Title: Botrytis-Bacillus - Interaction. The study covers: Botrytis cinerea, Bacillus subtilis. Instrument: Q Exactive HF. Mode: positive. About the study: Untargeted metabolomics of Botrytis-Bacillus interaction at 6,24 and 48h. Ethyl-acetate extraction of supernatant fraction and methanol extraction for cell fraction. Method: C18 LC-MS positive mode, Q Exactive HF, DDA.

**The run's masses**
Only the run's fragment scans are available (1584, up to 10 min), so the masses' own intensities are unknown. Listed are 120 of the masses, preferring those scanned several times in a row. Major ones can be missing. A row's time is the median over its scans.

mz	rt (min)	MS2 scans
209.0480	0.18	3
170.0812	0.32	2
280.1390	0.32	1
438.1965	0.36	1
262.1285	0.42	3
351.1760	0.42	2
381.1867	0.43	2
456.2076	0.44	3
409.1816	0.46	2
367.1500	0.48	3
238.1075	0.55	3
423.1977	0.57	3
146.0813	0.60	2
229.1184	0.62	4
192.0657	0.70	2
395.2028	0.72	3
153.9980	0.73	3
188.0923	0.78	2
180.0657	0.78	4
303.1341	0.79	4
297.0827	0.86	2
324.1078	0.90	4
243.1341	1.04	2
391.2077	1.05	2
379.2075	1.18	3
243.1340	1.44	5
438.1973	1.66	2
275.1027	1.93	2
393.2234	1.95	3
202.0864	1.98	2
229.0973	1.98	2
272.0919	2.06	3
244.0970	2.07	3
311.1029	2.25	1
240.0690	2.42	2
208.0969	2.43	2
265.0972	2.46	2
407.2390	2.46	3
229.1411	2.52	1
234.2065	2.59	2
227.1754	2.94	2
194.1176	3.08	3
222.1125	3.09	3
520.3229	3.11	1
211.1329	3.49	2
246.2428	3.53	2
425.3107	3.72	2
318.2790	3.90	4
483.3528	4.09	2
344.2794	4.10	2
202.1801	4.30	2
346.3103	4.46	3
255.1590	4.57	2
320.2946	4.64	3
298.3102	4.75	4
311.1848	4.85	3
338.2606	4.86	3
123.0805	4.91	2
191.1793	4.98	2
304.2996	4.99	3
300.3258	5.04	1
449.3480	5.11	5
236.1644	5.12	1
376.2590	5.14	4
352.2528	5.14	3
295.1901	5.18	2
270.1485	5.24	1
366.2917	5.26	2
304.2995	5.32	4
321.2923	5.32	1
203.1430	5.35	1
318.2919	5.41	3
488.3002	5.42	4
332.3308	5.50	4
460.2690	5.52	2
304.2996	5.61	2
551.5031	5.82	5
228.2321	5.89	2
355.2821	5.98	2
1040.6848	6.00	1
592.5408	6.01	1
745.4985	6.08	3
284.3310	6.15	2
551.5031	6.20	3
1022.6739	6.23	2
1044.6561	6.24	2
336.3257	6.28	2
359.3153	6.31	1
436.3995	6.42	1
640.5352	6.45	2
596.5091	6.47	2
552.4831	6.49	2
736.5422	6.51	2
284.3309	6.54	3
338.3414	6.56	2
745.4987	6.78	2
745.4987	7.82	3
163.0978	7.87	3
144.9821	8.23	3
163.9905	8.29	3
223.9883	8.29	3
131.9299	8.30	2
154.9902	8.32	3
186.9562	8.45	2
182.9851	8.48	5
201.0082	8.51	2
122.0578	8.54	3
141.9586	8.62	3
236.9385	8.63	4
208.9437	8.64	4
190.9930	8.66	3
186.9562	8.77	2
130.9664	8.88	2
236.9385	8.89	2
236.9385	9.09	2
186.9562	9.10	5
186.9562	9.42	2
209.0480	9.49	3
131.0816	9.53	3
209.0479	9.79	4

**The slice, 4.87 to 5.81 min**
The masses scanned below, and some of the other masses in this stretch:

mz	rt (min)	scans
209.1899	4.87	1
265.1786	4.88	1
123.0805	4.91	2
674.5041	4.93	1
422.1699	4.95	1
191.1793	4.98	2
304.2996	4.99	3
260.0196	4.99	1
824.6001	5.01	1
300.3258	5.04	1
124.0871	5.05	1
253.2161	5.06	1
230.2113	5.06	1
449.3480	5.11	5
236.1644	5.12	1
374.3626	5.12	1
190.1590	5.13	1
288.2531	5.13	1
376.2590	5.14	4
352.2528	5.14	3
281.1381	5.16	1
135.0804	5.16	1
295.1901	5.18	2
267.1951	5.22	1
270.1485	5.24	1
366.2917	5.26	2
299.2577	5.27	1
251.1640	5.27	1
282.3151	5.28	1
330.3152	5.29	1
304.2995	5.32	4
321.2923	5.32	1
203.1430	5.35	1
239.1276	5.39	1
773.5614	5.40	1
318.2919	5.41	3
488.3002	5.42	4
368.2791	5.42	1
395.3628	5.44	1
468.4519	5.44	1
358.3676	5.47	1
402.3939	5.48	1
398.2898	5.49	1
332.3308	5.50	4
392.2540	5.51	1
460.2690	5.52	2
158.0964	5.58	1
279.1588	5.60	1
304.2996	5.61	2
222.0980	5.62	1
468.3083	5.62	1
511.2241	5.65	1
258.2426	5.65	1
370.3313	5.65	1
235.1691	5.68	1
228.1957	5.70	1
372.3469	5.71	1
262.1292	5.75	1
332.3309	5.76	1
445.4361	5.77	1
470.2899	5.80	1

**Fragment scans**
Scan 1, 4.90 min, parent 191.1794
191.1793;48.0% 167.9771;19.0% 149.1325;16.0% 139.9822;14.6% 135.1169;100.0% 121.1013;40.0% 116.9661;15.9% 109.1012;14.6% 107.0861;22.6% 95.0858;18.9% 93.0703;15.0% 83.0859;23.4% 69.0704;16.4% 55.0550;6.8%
Ion formula C14H23+; adduct and structure open. Estimated probability 1.00.
Annotated peaks:
  55.0550 = C4H7+
  69.0704 = C5H9+
  83.0859 = C6H11+
  93.0703 = C7H9+ (loss of C7H14)
  95.0858 = C7H11+ (loss of C7H12)
  107.0861 = C8H11+ (loss of C6H12)
  109.1012 = C8H13+ (loss of C6H10)
  121.1013 = C9H13+ (loss of C5H10)
  135.1169 = C10H15+ (loss of C4H8)
  149.1325 = C11H17+ (loss of C3H6)
  191.1793 = precursor

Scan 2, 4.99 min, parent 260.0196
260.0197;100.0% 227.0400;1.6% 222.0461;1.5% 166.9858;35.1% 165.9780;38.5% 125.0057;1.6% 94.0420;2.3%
C13H10NOS2+; most likely C13H9NOS2 as [M+H]+. No structure assigned. Estimated probability 1.00.
Annotated peaks:
  125.0057 = C6H5OS+
  165.9780 = C7H4NS2+ (loss of C6H6O)
  166.9858 = C7H5NS2+•
  260.0197 = precursor
Ranked candidates for C13H9NOS2 [M+H]+:
  4-(1,3-benzothiazol-2-ylsulfanyl)phenol, Oc1ccc(Sc2nc3ccccc3s2)cc1: 31%
  2-(1,3-benzothiazol-2-ylsulfanyl)phenol, Oc1ccccc1Sc1nc2ccccc2s1: 5%
  not listed: 64%

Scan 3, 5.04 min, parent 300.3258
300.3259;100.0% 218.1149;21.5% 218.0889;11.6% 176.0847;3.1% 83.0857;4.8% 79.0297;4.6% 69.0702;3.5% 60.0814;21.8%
Small ions: 83.0857 C6H11+, 79.0297 C4H3N2+, 69.0702 C5H9+, 60.0814 C3H10N+.

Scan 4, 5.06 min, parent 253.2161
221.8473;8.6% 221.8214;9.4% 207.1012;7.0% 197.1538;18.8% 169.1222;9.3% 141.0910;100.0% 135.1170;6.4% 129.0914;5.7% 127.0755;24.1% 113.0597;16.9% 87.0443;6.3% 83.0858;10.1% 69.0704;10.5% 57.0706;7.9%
Ion formula C16H29O2+; adduct and structure open. Estimated probability 0.99.
Annotated peaks:
  57.0706 = C4H9+
  69.0704 = C5H9+
  83.0858 = C6H11+
  87.0443 = C4H7O2+
  113.0597 = C6H9O2+
  127.0755 = C7H11O2+
  129.0914 = C7H13O2+
  135.1170 = C10H15+
  141.0910 = C8H13O2+
  169.1222 = C10H17O2+ (loss of C6H12)
  197.1538 = C12H21O2+ (loss of C4H8)

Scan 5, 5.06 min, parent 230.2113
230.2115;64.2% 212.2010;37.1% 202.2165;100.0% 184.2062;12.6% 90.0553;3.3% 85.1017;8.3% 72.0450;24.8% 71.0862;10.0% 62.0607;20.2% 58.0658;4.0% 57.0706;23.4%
C13H28NO2+; most likely C13H27NO2 as [M+H]+. No structure assigned. Estimated probability 0.93.
Annotated peaks:
  57.0706 = C4H9+
  62.0607 = C2H8NO+
  71.0862 = C5H11+
  72.0450 = C3H6NO+
  85.1017 = C6H13+
  184.2062 = C12H26N+ (loss of CH2O2)
  202.2165 = C12H28NO+ (loss of CO)
  212.2010 = C13H26NO+ (loss of H2O)
  230.2115 = precursor

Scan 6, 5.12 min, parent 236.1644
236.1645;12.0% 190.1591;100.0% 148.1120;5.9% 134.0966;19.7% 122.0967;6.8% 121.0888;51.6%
C14H22NO2+; most likely C14H21NO2 as [M+H]+. No structure assigned. Estimated probability 1.00. Likely class: Carboxylic acids and derivatives.
Annotated peaks:
  121.0888 = C8H11N+•
  122.0967 = C8H12N+
  134.0966 = C9H12N+
  148.1120 = C10H14N+ (loss of C4H8O2)
  190.1591 = C13H20N+ (loss of CH2O2)
  236.1645 = precursor
Ranked candidates for C14H21NO2 [M+H]+:
  2-(2,6-dimethylanilino)-4-methylpentanoic acid, Cc1cccc(C)c1NC(CC(C)C)C(=O)O: 11%
  2-(3,5-dimethylanilino)-4-methylpentanoic acid, Cc1cc(C)cc(NC(CC(C)C)C(=O)O)c1: 6%
  not listed: 83%

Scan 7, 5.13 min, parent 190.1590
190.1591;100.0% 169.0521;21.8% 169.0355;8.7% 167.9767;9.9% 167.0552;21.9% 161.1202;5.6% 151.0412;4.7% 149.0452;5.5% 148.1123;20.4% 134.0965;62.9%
Best ion formula, uncertain: C13H20N+. Possibly formed in the source. Estimated probability 0.82.
Annotated peaks:
  134.0965 = C9H12N+ (loss of C4H8)
  148.1123 = C10H14N+ (loss of C3H6)
  190.1591 = precursor

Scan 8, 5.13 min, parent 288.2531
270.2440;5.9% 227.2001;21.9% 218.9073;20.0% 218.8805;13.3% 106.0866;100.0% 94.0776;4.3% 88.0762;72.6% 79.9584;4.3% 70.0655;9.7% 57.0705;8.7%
[M+H]+ of Lauryl diethanolamide (C16H33NO3); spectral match. CCCCCCCCCCCC(=O)N(CCO)CCO Branching and double-bond position are not determined by this spectrum.
Annotated peaks:
  70.0655 = C4H8N+
  88.0762 = C4H10NO+
  106.0866 = C4H12NO2+
  227.2001 = C14H27O2+ (loss of C2H7NO)
  270.2440 = C16H32NO2+ (loss of H2O)

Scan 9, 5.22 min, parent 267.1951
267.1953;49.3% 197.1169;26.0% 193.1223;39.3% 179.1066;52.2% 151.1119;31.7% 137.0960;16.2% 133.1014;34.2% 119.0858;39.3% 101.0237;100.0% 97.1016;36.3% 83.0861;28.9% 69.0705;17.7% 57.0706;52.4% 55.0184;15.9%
Ion formula C16H27O3+; adduct and structure open. Estimated probability 1.00.
Annotated peaks:
  55.0184 = C3H3O+
  57.0706 = C4H9+
  69.0705 = C5H9+
  83.0861 = C6H11+
  97.1016 = C7H13+
  101.0237 = C4H5O3+
  119.0858 = C9H11+
  133.1014 = C10H13+
  137.0960 = C9H13O+
  151.1119 = C10H15O+
  179.1066 = C11H15O2+ (loss of C5H12O)
  193.1223 = C12H17O2+ (loss of C4H10O)
  197.1169 = C11H17O3+ (loss of C5H10)
  267.1953 = precursor

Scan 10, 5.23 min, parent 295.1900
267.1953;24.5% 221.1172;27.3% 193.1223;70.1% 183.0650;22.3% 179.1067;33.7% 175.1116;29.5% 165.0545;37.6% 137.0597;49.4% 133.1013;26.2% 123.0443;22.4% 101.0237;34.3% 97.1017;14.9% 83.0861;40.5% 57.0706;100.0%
Ion formula C17H27O4+; adduct and structure open. Estimated probability 0.99.
Annotated peaks:
  57.0706 = C4H9+
  83.0861 = C6H11+
  97.1017 = C7H13+
  101.0237 = C4H5O3+
  123.0443 = C7H7O2+
  133.1013 = C10H13+
  137.0597 = C8H9O2+
  165.0545 = C9H9O3+
  175.1116 = C12H15O+
  179.1067 = C11H15O2+
  183.0650 = C9H11O4+
  193.1223 = C12H17O2+
  221.1172 = C13H17O3+ (loss of C4H10O)
  267.1953 = C16H27O3+ (loss of CO)

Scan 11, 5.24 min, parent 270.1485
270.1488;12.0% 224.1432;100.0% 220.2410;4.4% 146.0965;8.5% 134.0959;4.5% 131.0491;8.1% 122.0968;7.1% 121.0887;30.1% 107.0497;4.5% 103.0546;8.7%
C17H20NO2+; most likely C17H19NO2 as [M+H]+. No structure assigned. Estimated probability 1.00. Likely class: Carboxylic acids and derivatives.
Annotated peaks:
  103.0546 = C8H7+
  107.0497 = C7H7O+
  121.0887 = C8H11N+•
  122.0968 = C8H12N+
  131.0491 = C9H7O+
  134.0959 = C9H12N+
  146.0965 = C10H12N+
  224.1432 = C16H18N+ (loss of CH2O2)
  270.1488 = precursor
Ranked candidates for C17H19NO2 [M+H]+:
  Cc1cc(C)cc(NC(Cc2ccccc2)C(=O)O)c1 (in silico): 12%
  2-(3,4-dimethylanilino)-3-phenylpropanoic acid, Cc1ccc(NC(Cc2ccccc2)C(=O)O)cc1C: 3%
  2-(2,6-dimethylanilino)-3-phenylpropanoic acid, Cc1cccc(C)c1NC(Cc1ccccc1)C(=O)O: 3%
  not listed: 82%

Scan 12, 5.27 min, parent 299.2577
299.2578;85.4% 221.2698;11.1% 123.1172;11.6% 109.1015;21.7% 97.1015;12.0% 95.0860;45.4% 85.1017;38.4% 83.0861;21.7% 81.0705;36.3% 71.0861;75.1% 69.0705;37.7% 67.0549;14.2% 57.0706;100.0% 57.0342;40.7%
Probably MG 15:0, C18H36O4, as [M+H-H2O]+. Estimated probability 0.81.
Annotated peaks:
  57.0342 = C3H5O+
  57.0706 = C4H9+
  67.0549 = C5H7+
  69.0705 = C5H9+
  71.0861 = C5H11+
  81.0705 = C6H9+
  83.0861 = C6H11+
  85.1017 = C6H13+
  95.0860 = C7H11+
  97.1015 = C7H13+
  109.1015 = C8H13+
  123.1172 = C9H15+
  299.2578 = precursor

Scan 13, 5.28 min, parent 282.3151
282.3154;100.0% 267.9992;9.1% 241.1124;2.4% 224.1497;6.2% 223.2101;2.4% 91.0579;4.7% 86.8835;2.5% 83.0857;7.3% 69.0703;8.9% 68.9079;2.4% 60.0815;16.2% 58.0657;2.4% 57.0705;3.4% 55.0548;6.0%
Ion formula C19H40N+; adduct and structure open. Estimated probability 0.95.
Annotated peaks:
  55.0548 = C4H7+
  57.0705 = C4H9+
  58.0657 = C3H8N+
  60.0815 = C3H10N+
  69.0703 = C5H9+
  83.0857 = C6H11+
  282.3154 = precursor

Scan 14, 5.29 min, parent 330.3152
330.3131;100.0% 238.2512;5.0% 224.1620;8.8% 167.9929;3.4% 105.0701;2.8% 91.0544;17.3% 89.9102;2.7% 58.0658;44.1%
Small ions: 105.0701 C8H9+, 91.0544 C7H7+.

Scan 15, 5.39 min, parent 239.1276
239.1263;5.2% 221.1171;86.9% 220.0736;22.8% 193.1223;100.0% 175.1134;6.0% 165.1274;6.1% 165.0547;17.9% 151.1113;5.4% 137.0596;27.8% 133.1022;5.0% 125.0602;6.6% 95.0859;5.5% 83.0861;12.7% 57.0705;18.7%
C13H19O4+; most likely C13H18O4 as [M+H]+. No structure assigned. Estimated probability 0.97.
Annotated peaks:
  57.0705 = C4H9+
  83.0861 = C6H11+
  95.0859 = C7H11+
  125.0602 = C7H9O2+
  133.1022 = C10H13+
  137.0596 = C8H9O2+
  151.1113 = C10H15O+ (loss of C3H4O3)
  165.0547 = C9H9O3+ (loss of C4H10O)
  165.1274 = C11H17O+ (loss of C2H2O3)
  193.1223 = C12H17O2+ (loss of CH2O2)
  221.1171 = C13H17O3+ (loss of H2O)
  239.1263 = precursor

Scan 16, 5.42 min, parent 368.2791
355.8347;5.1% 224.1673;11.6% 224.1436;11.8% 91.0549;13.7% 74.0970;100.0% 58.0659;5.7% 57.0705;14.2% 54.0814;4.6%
Best ion formula, uncertain: C21H38NO4+. Estimated probability 0.79.
Annotated peaks:
  57.0705 = C4H9+
  58.0659 = C3H8N+
  74.0970 = C4H12N+
  91.0549 = C7H7+

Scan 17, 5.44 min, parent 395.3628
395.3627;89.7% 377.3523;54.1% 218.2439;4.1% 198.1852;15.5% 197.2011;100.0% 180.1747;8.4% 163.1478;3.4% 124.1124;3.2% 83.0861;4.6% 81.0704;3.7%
Best ion formula, uncertain: C24H47N2O2+. Estimated probability 0.78.
Annotated peaks:
  83.0861 = C6H11+
  180.1747 = C12H22N+
  197.2011 = C12H25N2+
  198.1852 = C12H24NO+
  377.3523 = C24H45N2O+ (loss of H2O)
  395.3627 = precursor

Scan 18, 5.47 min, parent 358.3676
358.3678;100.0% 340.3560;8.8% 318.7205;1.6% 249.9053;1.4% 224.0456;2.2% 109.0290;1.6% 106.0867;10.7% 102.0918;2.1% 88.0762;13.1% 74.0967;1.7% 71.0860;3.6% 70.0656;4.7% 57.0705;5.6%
Ion formula C22H48NO2+; adduct and structure open. Estimated probability 1.00.
Annotated peaks:
  57.0705 = C4H9+
  71.0860 = C5H11+
  358.3678 = precursor

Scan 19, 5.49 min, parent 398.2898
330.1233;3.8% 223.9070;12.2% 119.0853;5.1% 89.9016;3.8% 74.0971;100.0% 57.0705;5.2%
Ion formula C22H40NO5+; adduct and structure open. Estimated probability 0.96.
Annotated peaks:
  57.0705 = C4H9+
  74.0971 = C4H12N+
  119.0853 = C9H11+

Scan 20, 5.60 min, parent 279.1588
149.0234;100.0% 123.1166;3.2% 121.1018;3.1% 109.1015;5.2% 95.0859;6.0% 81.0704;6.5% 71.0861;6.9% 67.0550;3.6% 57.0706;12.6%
Level 3: C16H22O4 | [M+H]+ | Dibutyl phthalate or isomer | CCCCOC(=O)c1ccccc1C(=O)OCCCC.
Annotated peaks:
  57.0706 = C4H9+
  67.0550 = C5H7+
  81.0704 = C6H9+
  95.0859 = C7H11+
  109.1015 = C8H13+
  121.1018 = C9H13+
  123.1166 = C9H15+
  149.0234 = C8H5O3+

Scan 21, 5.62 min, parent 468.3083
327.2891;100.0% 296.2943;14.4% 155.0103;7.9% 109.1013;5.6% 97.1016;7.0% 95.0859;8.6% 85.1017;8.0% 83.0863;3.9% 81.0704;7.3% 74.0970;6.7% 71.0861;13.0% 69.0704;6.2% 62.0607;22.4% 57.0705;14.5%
Lipid: LPE 17:0 (C22H46NO7P, [M+H]+).
Annotated peaks:
  57.0705 = C4H9+
  62.0607 = C2H8NO+
  69.0704 = C5H9+
  71.0861 = C5H11+
  74.0970 = C4H12N+
  81.0704 = C6H9+
  85.1017 = C6H13+
  95.0859 = C7H11+
  97.1016 = C7H13+
  109.1013 = C8H13+
  155.0103 = C3H8O5P+
  327.2891 = C20H39O3+

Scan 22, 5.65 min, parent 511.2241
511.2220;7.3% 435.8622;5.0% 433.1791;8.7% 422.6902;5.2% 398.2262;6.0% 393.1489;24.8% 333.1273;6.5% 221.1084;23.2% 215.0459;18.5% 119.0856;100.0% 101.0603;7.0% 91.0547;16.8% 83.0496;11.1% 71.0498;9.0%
Best ion formula, uncertain: C29H36O6P+. Estimated probability 0.78.
Annotated peaks:
  71.0498 = C4H7O+
  83.0496 = C5H7O+
  91.0547 = C7H7+
  101.0603 = C5H9O2+
  119.0856 = C9H11+
  393.1489 = C27H21O3+
  433.1791 = C23H30O6P+ (loss of C6H6)
  511.2220 = precursor
Ranked candidates for C29H35O6P [M+H]+:
  CC(C)(c1ccccc1)c1ccc(OP2(=O)OCC(CO)(CO)CO2)c(C(C)(C)c2ccccc2)c1 (in silico): 10%
  not listed: 90%

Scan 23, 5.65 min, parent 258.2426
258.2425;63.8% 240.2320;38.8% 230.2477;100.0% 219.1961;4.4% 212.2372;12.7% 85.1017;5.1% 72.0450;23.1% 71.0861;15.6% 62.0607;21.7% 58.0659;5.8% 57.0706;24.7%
C15H32NO2+; most likely C15H31NO2 as [M+H]+. No structure assigned. Estimated probability 0.93. Likely class: Carboxylic acids and derivatives.
Annotated peaks:
  57.0706 = C4H9+
  58.0659 = C3H8N+
  62.0607 = C2H8NO+
  71.0861 = C5H11+
  72.0450 = C3H6NO+
  85.1017 = C6H13+
  212.2372 = C14H30N+ (loss of CH2O2)
  230.2477 = C14H32NO+ (loss of CO)
  240.2320 = C15H30NO+ (loss of H2O)
  258.2425 = precursor
Ranked candidates for C15H31NO2 [M+H]+:
  CCCCCCCCCCCCN(C=O)CCO (in silico): 20%
  not listed: 80%

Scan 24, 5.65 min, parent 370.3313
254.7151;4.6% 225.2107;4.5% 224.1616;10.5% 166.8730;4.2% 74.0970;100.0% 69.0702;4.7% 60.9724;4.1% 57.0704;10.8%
Ion formula C22H44NO3+; adduct and structure open. Estimated probability 1.00.
Annotated peaks:
  57.0704 = C4H9+
  69.0702 = C5H9+
  74.0970 = C4H12N+

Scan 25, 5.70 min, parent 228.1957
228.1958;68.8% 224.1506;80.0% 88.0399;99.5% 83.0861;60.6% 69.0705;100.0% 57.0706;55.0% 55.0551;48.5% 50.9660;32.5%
Ion formula C13H26NO2+; adduct and structure open. Estimated probability 0.97.
Annotated peaks:
  55.0551 = C4H7+
  57.0706 = C4H9+
  69.0705 = C5H9+
  83.0861 = C6H11+
  88.0399 = C3H6NO2+
  228.1958 = precursor

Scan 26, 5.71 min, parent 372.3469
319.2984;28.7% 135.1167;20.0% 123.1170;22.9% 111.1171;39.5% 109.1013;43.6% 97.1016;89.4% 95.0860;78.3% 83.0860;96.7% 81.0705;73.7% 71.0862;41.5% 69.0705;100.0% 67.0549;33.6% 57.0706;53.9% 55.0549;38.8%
Ion formula C22H46NO3+; adduct and structure open. Estimated probability 0.99.
Annotated peaks:
  55.0549 = C4H7+
  57.0706 = C4H9+
  67.0549 = C5H7+
  69.0705 = C5H9+
  71.0862 = C5H11+
  81.0705 = C6H9+
  83.0860 = C6H11+
  95.0860 = C7H11+
  97.1016 = C7H13+
  109.1013 = C8H13+
  111.1171 = C8H15+
  123.1170 = C9H15+
  135.1167 = C10H15+

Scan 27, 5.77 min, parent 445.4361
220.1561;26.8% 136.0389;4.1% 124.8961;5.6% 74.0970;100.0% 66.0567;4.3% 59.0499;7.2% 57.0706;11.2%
Small ions: 74.0970 C4H12N+. Formula candidates: C26H57N2O3+ 0.31.

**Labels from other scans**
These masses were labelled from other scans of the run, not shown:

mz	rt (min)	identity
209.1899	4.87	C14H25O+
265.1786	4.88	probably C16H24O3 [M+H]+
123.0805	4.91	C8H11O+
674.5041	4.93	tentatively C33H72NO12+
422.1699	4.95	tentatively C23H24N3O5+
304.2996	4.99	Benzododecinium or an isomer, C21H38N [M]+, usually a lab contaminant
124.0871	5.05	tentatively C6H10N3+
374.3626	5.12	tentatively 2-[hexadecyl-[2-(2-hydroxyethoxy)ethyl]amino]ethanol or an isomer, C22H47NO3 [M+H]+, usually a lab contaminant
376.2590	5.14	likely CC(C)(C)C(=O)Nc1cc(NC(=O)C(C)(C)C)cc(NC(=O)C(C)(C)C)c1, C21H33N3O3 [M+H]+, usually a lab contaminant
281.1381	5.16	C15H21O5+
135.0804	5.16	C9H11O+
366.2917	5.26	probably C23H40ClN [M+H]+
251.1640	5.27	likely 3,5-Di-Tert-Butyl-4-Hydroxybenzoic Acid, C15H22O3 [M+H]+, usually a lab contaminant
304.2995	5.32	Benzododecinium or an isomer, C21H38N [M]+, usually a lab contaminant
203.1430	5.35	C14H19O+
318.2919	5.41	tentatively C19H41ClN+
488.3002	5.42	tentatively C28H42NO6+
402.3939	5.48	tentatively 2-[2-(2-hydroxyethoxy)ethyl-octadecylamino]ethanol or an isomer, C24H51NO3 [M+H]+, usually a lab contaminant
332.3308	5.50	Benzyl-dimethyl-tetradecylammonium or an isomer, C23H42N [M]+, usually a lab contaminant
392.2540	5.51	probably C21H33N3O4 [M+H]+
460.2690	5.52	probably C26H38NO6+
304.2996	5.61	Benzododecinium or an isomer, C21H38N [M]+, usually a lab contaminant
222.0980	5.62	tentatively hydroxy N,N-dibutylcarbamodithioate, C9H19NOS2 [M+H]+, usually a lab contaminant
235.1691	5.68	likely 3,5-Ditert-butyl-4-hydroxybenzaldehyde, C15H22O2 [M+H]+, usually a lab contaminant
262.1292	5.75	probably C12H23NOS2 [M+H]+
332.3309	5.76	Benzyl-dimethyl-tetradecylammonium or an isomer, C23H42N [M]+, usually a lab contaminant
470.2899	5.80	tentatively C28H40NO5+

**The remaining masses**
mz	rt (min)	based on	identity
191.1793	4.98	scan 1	C14H23+
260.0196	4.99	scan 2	probably C13H9NOS2 [M+H]+
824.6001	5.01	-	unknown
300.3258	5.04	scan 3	unknown
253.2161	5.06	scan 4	C16H29O2+
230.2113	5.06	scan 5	probably C13H27NO2 [M+H]+
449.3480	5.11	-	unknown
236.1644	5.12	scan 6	probably C14H21NO2 [M+H]+
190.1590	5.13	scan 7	tentatively C13H20N+
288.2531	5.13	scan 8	putatively Lauryl diethanolamide or an isomer, C16H33NO3 [M+H]+, usually a lab contaminant
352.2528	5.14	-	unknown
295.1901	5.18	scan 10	C17H27O4+
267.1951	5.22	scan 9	C16H27O3+
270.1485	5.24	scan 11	probably C17H19NO2 [M+H]+
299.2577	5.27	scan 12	likely MG 15:0, C18H36O4 [M+H-H2O]+
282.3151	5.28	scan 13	C19H40N+
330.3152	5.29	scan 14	unknown
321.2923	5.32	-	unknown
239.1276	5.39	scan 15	probably C13H18O4 [M+H]+
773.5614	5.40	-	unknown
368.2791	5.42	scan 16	tentatively C21H38NO4+
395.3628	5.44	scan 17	tentatively C24H47N2O2+
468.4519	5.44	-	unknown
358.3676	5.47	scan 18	C22H48NO2+
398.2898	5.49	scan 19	C22H40NO5+
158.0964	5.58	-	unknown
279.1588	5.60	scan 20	tentatively Dibutyl phthalate or an isomer, C16H22O4 [M+H]+, usually a lab contaminant
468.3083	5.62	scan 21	LPE 17:0, C22H46NO7P [M+H]+
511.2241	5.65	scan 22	tentatively C29H36O6P+
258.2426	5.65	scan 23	probably C15H31NO2 [M+H]+
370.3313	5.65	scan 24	C22H44NO3+
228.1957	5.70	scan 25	C13H26NO2+
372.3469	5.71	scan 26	C22H46NO3+
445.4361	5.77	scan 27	unknown